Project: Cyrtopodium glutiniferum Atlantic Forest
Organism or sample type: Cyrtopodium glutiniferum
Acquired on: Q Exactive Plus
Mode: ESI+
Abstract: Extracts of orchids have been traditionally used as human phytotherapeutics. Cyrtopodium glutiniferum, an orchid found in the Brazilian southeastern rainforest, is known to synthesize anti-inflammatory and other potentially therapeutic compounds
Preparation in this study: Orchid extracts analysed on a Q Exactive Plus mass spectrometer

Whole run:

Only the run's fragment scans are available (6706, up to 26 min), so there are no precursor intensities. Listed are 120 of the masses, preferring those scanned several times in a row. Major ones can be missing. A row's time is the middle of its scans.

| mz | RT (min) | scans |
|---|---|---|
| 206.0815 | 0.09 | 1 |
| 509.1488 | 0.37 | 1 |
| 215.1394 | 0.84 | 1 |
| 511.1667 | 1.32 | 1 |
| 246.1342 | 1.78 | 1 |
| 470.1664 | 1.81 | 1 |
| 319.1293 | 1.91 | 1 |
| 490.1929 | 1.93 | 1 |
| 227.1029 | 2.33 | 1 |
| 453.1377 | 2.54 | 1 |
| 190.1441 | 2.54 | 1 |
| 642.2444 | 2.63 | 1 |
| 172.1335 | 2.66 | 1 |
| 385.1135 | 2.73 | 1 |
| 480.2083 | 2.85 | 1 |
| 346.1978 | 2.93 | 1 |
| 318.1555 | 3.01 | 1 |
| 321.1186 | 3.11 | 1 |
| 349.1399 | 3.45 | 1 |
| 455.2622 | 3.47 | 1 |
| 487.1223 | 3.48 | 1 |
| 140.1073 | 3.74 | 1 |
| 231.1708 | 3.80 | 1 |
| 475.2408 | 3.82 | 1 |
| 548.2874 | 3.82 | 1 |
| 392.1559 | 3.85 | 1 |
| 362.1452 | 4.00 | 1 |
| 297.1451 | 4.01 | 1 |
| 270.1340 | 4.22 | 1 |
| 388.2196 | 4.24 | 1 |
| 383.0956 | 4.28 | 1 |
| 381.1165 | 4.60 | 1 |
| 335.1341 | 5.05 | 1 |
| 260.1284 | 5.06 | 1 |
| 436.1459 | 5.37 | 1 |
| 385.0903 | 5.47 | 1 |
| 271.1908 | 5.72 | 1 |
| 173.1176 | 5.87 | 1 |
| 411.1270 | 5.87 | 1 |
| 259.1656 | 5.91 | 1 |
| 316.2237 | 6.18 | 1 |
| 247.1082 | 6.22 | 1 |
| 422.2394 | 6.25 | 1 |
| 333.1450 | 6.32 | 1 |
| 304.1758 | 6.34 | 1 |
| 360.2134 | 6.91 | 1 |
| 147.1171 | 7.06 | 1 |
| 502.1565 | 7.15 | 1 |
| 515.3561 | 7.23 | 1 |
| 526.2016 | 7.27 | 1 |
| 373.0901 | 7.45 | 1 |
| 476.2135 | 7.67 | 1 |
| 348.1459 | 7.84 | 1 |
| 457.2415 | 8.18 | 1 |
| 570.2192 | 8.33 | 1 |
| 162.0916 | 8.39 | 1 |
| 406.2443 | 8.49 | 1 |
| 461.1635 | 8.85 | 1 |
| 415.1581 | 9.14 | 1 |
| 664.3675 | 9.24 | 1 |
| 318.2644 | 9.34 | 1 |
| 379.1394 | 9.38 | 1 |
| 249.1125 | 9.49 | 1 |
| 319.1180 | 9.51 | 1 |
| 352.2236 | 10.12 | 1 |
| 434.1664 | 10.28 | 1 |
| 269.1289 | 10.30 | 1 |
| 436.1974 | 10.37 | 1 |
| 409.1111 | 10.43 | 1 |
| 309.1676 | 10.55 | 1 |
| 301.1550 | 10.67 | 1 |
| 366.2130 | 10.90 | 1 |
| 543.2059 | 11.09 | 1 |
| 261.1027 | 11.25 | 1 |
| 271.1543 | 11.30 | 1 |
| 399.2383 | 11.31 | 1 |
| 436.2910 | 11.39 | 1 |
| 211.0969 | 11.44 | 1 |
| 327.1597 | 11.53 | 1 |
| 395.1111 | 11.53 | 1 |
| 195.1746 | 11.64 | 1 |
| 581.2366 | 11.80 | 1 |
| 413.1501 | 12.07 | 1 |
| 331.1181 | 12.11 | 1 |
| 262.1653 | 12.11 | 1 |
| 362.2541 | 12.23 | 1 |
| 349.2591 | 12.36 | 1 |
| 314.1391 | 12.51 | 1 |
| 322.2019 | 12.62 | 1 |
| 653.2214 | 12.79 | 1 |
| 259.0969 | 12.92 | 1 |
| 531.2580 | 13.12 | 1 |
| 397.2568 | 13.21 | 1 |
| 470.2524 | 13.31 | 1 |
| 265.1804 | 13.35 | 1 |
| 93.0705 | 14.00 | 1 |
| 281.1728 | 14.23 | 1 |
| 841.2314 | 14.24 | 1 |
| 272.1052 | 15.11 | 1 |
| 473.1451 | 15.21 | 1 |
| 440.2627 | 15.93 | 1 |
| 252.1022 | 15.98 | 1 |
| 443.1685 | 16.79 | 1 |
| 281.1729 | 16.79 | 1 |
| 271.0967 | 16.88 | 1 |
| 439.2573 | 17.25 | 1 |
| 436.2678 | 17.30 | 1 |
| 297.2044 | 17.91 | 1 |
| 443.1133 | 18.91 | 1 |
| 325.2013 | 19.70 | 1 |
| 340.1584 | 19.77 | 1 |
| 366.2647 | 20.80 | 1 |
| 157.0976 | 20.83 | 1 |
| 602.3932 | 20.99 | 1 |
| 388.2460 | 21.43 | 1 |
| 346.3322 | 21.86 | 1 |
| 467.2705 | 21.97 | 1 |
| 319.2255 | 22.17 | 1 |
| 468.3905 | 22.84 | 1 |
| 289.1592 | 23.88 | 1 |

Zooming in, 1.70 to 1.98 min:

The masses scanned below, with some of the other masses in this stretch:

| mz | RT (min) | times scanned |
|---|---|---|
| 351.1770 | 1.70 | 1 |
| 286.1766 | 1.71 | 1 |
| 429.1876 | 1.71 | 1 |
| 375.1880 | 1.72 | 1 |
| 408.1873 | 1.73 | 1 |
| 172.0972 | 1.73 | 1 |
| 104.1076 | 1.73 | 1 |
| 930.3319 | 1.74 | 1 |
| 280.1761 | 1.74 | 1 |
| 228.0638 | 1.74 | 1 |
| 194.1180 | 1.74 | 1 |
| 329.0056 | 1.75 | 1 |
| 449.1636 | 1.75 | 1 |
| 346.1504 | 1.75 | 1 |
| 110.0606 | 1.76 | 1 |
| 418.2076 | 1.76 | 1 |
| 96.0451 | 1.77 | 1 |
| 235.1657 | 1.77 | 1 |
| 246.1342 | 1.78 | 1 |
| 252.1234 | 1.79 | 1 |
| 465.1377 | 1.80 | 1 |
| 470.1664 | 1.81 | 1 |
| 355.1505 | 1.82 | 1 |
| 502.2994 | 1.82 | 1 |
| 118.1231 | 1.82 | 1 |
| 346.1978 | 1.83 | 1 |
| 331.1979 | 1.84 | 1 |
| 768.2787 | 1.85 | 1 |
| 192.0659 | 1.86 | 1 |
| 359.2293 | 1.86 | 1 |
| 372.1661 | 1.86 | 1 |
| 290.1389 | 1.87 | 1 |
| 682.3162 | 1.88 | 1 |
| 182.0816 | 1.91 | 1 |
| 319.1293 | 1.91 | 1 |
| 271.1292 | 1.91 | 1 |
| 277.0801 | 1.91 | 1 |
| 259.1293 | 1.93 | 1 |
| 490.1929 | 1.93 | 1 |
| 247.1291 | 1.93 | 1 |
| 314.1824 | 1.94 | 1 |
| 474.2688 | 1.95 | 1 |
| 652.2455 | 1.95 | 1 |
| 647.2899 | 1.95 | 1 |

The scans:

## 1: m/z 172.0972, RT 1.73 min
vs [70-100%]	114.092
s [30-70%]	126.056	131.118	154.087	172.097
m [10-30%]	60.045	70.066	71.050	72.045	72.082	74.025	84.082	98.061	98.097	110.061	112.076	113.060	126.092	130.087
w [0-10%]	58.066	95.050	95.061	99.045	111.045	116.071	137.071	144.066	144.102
Ion C8H14NO3+, likely [M+H]+ of C8H13NO3; structure open. Confidence 0.80.
Assigned peaks: 58.066: C3H8N+; 60.045: C2H6NO+; 70.066: C4H8N+; 71.050: C4H7O+; 72.045: C3H6NO+; 72.082: C4H10N+; 74.025: C2H4NO2+ (loss of C6H10O); 84.082: C5H10N+ (loss of C3H4O3); 95.050: C6H7O+ (loss of C2H7NO2); 98.061: C5H8NO+ (loss of C3H6O2); 98.097: C6H12N+ (loss of C2H2O3); 99.045: C5H7O2+ (loss of C3H7NO); 110.061: C6H8NO+ (loss of C2H6O2); 111.045: C6H7O2+ (loss of C2H7NO); 112.076: C6H10NO+ (loss of C2H4O2); 113.060: C6H9O2+ (loss of C2H5NO); 114.092: C6H12NO+ (loss of C2H2O2); 116.071: C5H10NO2+ (loss of C3H4O); 126.056: C6H8NO2+ (loss of C2H6O); 126.092: C7H12NO+ (loss of CH2O2); 130.087: C6H12NO2+ (loss of C2H2O); 144.066: C6H10NO3+ (loss of C2H4); 144.102: C7H14NO2+ (loss of CO); 154.087: C8H12NO2+ (loss of H2O); 172.097: C8H14NO3+ (precursor)

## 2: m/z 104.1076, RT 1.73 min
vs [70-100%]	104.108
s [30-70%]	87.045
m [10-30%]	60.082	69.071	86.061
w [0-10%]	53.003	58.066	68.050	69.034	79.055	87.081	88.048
Ion formula C5H14NO+; adduct and structure open.

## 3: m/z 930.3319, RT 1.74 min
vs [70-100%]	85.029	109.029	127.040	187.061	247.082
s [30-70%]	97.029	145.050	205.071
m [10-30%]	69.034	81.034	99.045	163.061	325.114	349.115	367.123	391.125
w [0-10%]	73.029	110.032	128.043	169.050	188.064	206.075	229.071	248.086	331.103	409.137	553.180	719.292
Ion C34H60NO28+, likely [M+NH4]+ of C34H56O28; structure open. Confidence 0.93. Likely class: Organooxygen compounds.
Assigned peaks: 69.034: C4H5O+; 81.034: C5H5O+; 85.029: C4H5O2+; 97.029: C5H5O2+; 99.045: C5H7O2+; 109.029: C6H5O2+; 127.040: C6H7O3+; 145.050: C6H9O4+; 163.061: C6H11O5+; 169.050: C8H9O4+; 187.061: C8H11O5+; 205.071: C8H13O6+; 247.082: C10H15O7+; 325.114: C12H21O10+; 349.115: C14H21O10+; 367.123: C24H17NO3+•; 391.125: C16H23O11+

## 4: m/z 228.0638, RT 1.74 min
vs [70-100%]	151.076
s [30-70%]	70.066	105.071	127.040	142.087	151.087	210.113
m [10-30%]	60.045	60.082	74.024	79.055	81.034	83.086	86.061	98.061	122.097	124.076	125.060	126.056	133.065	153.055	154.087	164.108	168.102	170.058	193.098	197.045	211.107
By mass alone: 151.087 C8H11N2O+, 127.040 C6H7O3+, 126.056 C6H8NO2+, 125.060 C7H9O2+, 124.076 C7H10NO+, 105.071 C8H9+, 98.061 C5H8NO+, 86.061 C4H8NO+, 81.034 C5H5O+, 79.055 C6H7+, 74.024 C2H4NO2+.

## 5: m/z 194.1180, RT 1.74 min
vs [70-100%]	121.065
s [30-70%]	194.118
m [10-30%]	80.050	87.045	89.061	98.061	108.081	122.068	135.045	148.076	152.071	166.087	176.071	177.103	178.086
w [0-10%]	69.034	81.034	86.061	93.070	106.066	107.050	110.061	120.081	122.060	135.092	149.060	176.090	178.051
Ion C11H16NO2+, likely [M+H]+ of C11H15NO2; structure open. Confidence 0.92.
Assigned peaks: 69.034: C4H5O+; 80.050: C5H6N+; 81.034: C5H5O+; 86.061: C4H8NO+; 87.045: C4H7O2+; 93.070: C7H9+; 98.061: C5H8NO+ (loss of C6H8O); 106.066: C7H8N+ (loss of C4H8O2); 107.050: C7H7O+ (loss of C4H9NO); 108.081: C7H10N+ (loss of C4H6O2); 110.061: C6H8NO+ (loss of C5H8O); 120.081: C8H10N+ (loss of C3H6O2); 121.065: C8H9O+ (loss of C3H7NO); 122.060: C7H8NO+ (loss of C4H8O); 135.045: C8H7O2+ (loss of C3H9N); 148.076: C9H10NO+ (loss of C2H6O); 149.060: C9H9O2+ (loss of C2H7N); 152.071: C8H10NO2+ (loss of C3H6); 166.087: C9H12NO2+ (loss of C2H4); 178.086: C10H12NO2+ (loss of CH4); 194.118: C11H16NO2+ (precursor)

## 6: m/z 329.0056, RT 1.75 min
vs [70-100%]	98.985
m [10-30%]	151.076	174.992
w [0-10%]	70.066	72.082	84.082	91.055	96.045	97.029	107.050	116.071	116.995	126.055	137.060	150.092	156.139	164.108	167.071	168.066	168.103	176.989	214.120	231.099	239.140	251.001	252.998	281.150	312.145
By mass alone: 72.082 C4H10N+, 70.066 C4H8N+.

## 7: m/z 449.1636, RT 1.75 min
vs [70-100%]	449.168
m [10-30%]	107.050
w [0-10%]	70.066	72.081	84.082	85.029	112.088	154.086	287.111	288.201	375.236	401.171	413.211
Losses from the precursor: C6H10O5 to 287.111. By mass alone: 112.088 C5H10N3+, 107.050 C7H7O+, 85.029 C4H5O2+, 84.082 C5H10N+, 72.081 C4H10N+, 70.066 C4H8N+. Candidate ion formulas, none certain: C15H25N6O10+ 0.25.

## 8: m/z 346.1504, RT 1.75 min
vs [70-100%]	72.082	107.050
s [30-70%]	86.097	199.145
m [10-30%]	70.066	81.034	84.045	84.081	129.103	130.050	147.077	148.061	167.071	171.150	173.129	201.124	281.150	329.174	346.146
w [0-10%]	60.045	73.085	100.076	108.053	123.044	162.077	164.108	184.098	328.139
Ion formula C15H24NO8+; adduct and structure open. Confidence 0.93.
Assigned peaks: 60.045: C2H6NO+; 70.066: C4H8N+; 72.082: C4H10N+; 81.034: C5H5O+; 84.045: C4H6NO+; 84.081: C5H10N+; 86.097: C5H12N+; 100.076: C5H10NO+; 107.050: C7H7O+; 123.044: C7H7O2+; 130.050: C5H8NO3+; 148.061: C5H10NO4+; 162.077: C6H12NO4+; 164.108: C10H14NO+; 167.071: C9H11O3+; 184.098: C9H14NO3+

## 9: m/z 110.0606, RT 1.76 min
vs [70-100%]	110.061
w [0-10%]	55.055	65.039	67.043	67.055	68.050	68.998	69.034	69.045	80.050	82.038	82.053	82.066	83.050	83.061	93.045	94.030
Ion formula C6H8NO+; adduct and structure open. Confidence 0.95.
Assigned peaks: 55.055: C4H7+ (loss of C2HNO); 65.039: C5H5+ (loss of CH3NO); 67.055: C5H7+ (loss of HNCO); 68.050: C4H6N+ (loss of C2H2O); 69.034: C4H5O+ (loss of C2H3N); 80.050: C5H6N+ (loss of CH2O); 82.066: C5H8N+ (loss of CO); 83.050: C5H7O+ (loss of HCN); 94.030: C5H4NO+ (loss of CH4); 110.061: C6H8NO+ (precursor)

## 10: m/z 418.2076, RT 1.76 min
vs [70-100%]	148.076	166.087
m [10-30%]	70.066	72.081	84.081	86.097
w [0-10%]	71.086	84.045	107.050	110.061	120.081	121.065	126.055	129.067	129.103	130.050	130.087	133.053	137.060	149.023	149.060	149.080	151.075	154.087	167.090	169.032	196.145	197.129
Ion formula probably C19H32NO9+. Confidence 0.81.
Assigned peaks: 70.066: C4H8N+; 71.086: C5H11+; 72.081: C4H10N+; 84.045: C4H6NO+; 84.081: C5H10N+; 86.097: C5H12N+; 120.081: C8H10N+; 121.065: C8H9O+; 130.087: C6H12NO2+; 148.076: C9H10NO+; 149.023: C8H5O3+; 149.060: C9H9O2+; 151.075: C9H11O2+; 166.087: C9H12NO2+

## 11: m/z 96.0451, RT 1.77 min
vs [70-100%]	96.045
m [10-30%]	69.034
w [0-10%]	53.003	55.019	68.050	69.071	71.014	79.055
Losses from the precursor: HCN to 69.034, CO to 68.050. By mass alone: 69.034 C4H5O+.

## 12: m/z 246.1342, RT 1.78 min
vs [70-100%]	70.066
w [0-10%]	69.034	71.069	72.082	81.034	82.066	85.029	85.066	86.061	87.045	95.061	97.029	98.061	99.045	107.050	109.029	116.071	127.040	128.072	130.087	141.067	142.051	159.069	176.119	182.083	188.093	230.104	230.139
Ion formula probably C11H20NO5+. A better scan would help confirm this. Confidence 0.82.
Assigned peaks: 70.066: C4H8N+; 81.034: C5H5O+; 85.029: C4H5O2+; 85.066: C5H9O+; 97.029: C5H5O2+; 98.061: C5H8NO+; 107.050: C7H7O+; 109.029: C6H5O2+; 127.040: C6H7O3+; 230.104: C10H16NO5+ (loss of CH4)

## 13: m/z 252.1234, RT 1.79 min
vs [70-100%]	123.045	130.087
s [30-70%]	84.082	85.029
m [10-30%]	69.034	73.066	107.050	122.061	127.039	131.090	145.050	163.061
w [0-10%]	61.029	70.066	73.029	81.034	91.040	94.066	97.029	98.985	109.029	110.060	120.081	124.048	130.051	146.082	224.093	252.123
Candidate ion formulas, none certain: C13H18NO4+ 0.78. Under C13H18NO4+: peaks explained: 224.093 C11H14NO4+, 146.082 C6H12NO3+, 145.050 C6H9O4+, 130.087 C6H12NO2+, 130.051 C5H8NO3+, 127.039 C6H7O3+, 123.045 C7H7O2+, 122.061 C7H8NO+, 120.081 C8H10N+, 109.029 C6H5O2+, 107.050 C7H7O+, 97.029 C5H5O2+, 94.066 C6H8N+, 91.040 C3H7O3+, 85.029 C4H5O2+, 84.082 C5H10N+, 73.066 C4H9O+, 73.029 C3H5O2+, 70.066 C4H8N+, 69.034 C4H5O+, 61.029 C2H5O2+.

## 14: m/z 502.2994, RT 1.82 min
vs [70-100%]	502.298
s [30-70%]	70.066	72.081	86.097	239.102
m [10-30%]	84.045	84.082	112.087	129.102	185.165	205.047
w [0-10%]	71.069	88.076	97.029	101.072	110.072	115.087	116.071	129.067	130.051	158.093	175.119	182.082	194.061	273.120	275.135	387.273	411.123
By mass alone: 130.051 C5H8NO3+, 129.067 C5H9N2O2+, 116.071 C5H10NO2+, 115.087 C5H11N2O+, 112.087 C5H10N3+, 110.072 C5H8N3+, 101.072 C4H9N2O+, 97.029 C5H5O2+, 88.076 C4H10NO+, 86.097 C5H12N+, 84.082 C5H10N+, 84.045 C4H6NO+, 72.081 C4H10N+, 70.066 C4H8N+.

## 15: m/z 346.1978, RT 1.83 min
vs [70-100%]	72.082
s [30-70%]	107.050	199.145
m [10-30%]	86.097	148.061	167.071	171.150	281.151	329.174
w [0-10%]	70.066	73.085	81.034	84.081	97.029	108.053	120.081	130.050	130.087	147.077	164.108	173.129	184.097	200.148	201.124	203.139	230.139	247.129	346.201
Tentatively Val-Val-Glu, CC(C)C(N)C(=O)NC(C(=O)NC(CCC(=O)O)C(=O)O)C(C)C or a related isomer (C15H27N3O6, [M+H]+). Confidence 0.51.
Assigned peaks: 70.066: C4H8N+; 72.082: C4H10N+; 81.034: C5H5O+; 84.081: C5H10N+; 86.097: C5H12N+; 107.050: C7H7O+; 130.050: C5H8NO3+; 130.087: C6H12NO2+; 147.077: C5H11N2O3+; 148.061: C5H10NO4+; 164.108: C10H14NO+; 167.071: C9H11O3+; 171.150: C9H19N2O+; 173.129: C8H17N2O2+; 184.097: C9H14NO3+; 199.145: C10H19N2O2+; 230.139: C11H20NO4+; 247.129: C10H19N2O5+ (loss of C5H9NO); 281.151: C14H21N2O4+; 346.201: C15H28N3O6+ (precursor)
Chance of each structure for C15H27N3O6 [M+H]+: Val-Val-Glu, CC(C)C(N)C(=O)NC(C(=O)NC(CCC(=O)O)C(=O)O)C(C)C: 0.19; Val-Glu-Val, CC(C)C(N)C(=O)NC(CCC(=O)O)C(=O)NC(C(=O)O)C(C)C: 0.05; none of these: 0.76

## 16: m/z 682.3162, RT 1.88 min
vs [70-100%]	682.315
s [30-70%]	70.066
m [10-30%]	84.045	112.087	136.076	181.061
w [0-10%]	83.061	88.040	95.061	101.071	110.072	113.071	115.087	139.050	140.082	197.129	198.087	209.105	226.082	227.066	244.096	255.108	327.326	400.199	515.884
By mass alone: 140.082 C6H10N3O+, 115.087 C5H11N2O+, 112.087 C5H10N3+, 110.072 C5H8N3+, 101.071 C4H9N2O+, 95.061 C5H7N2+, 88.040 C3H6NO2+, 84.045 C4H6NO+, 83.061 C4H7N2+, 70.066 C4H8N+.

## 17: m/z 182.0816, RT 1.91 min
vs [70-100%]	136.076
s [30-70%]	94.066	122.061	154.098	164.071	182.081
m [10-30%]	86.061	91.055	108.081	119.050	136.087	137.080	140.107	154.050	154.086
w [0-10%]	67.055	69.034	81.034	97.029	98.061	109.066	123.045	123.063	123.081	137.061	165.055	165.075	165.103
Ion C9H12NO3+, likely [M+H]+ of C9H11NO3; structure open. Confidence 0.85.
Assigned peaks: 67.055: C5H7+; 69.034: C4H5O+; 81.034: C5H5O+; 86.061: C4H8NO+ (loss of C5H4O2); 91.055: C7H7+ (loss of C2H5NO3); 94.066: C6H8N+ (loss of C3H4O3); 97.029: C5H5O2+ (loss of C4H7NO); 98.061: C5H8NO+ (loss of C4H4O2); 108.081: C7H10N+ (loss of C2H2O3); 109.066: C7H9O+ (loss of C2H3NO2); 119.050: C8H7O+ (loss of CH5NO2); 122.061: C7H8NO+ (loss of C2H4O2); 123.045: C7H7O2+ (loss of C2H5NO); 123.081: C8H11O+ (loss of CHNO2); 136.076: C8H10NO+ (loss of CH2O2); 137.061: C8H9O2+ (loss of CH3NO); 154.050: C7H8NO3+ (loss of C2H4); 154.086: C8H12NO2+ (loss of CO); 164.071: C9H10NO2+ (loss of H2O); 165.055: C9H9O3+ (loss of NH3); 182.081: C9H12NO3+ (precursor)
Chance of each structure for C9H11NO3 [M+H]+: Tyrosine, NC(Cc1ccc(O)cc1)C(=O)O: 0.12; none of these: 0.88

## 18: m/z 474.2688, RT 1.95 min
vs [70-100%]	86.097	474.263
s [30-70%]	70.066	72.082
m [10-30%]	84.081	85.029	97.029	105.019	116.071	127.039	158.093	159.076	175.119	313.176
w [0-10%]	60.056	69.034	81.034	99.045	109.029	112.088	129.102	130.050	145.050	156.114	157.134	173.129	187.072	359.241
By mass alone: 173.129 C8H17N2O2+, 158.093 C6H12N3O2+, 157.134 C8H17N2O+, 156.114 C7H14N3O+, 145.050 C6H9O4+, 127.039 C6H7O3+, 116.071 C5H10NO2+, 112.088 C5H10N3+, 109.029 C6H5O2+, 105.019 C3H5O4+, 99.045 C5H7O2+, 97.029 C5H5O2+, 86.097 C5H12N+, 85.029 C4H5O2+, 84.081 C5H10N+, 81.034 C5H5O+, 72.082 C4H10N+, 69.034 C4H5O+.

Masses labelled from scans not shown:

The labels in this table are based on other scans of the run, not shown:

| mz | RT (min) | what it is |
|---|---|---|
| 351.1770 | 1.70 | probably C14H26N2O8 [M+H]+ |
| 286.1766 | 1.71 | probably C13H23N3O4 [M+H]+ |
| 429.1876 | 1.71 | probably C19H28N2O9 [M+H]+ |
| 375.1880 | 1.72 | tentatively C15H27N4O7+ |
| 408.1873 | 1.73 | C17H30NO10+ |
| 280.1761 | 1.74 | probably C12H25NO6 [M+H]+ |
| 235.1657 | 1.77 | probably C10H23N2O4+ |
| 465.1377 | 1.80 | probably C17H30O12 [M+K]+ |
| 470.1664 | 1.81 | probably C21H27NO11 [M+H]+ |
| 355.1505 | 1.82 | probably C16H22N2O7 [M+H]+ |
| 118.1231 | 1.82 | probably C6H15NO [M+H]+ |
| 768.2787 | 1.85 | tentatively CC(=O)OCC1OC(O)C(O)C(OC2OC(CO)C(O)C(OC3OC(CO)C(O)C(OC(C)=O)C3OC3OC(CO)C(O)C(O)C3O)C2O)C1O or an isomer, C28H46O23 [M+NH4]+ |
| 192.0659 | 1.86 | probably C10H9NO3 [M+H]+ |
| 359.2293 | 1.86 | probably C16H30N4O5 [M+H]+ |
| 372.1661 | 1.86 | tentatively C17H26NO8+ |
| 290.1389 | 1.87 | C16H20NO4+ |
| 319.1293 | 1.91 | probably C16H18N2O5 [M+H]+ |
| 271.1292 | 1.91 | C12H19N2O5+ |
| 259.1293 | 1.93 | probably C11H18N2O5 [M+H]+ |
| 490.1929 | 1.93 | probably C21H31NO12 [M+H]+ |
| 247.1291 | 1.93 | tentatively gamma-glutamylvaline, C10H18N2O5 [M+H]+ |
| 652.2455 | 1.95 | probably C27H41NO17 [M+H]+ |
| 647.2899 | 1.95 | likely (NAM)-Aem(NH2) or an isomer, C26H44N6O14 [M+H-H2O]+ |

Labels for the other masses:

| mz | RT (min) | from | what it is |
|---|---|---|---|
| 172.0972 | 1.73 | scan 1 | probably C8H13NO3 [M+H]+ |
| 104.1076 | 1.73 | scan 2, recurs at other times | probably C5H14NO+ (perhaps background, or a peak's tail) |
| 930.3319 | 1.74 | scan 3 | probably C34H56O28 [M+NH4]+ |
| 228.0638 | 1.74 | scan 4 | not assigned |
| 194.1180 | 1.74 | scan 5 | probably C11H15NO2 [M+H]+ |
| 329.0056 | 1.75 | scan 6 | not assigned |
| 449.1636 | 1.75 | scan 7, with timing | probably [M+Na]+ of the molecule that gives 465.1377 (C17H30O12) |
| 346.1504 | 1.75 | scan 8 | C15H24NO8+ |
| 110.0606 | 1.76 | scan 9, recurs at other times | C6H8NO+ (perhaps background, or a peak's tail) |
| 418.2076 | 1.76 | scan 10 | tentatively C19H32NO9+ |
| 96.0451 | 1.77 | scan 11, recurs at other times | not assigned (perhaps background, or a peak's tail) |
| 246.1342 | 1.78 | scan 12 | tentatively C11H20NO5+ |
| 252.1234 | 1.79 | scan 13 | not assigned |
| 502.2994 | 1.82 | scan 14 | not assigned |
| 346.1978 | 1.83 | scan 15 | tentatively Val-Val-Glu or an isomer, C15H27N3O6 [M+H]+ |
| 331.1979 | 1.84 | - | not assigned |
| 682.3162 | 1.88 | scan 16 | not assigned |
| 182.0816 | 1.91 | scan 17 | probably C9H11NO3 [M+H]+ |
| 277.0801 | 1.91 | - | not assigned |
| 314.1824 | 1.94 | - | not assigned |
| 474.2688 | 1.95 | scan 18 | not assigned |

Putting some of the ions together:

- At 1.80 min, 2 masses probably come from one molecule, C17H30O12: 465.1377 [M+K]+ and 449.1636 [M+Na]+.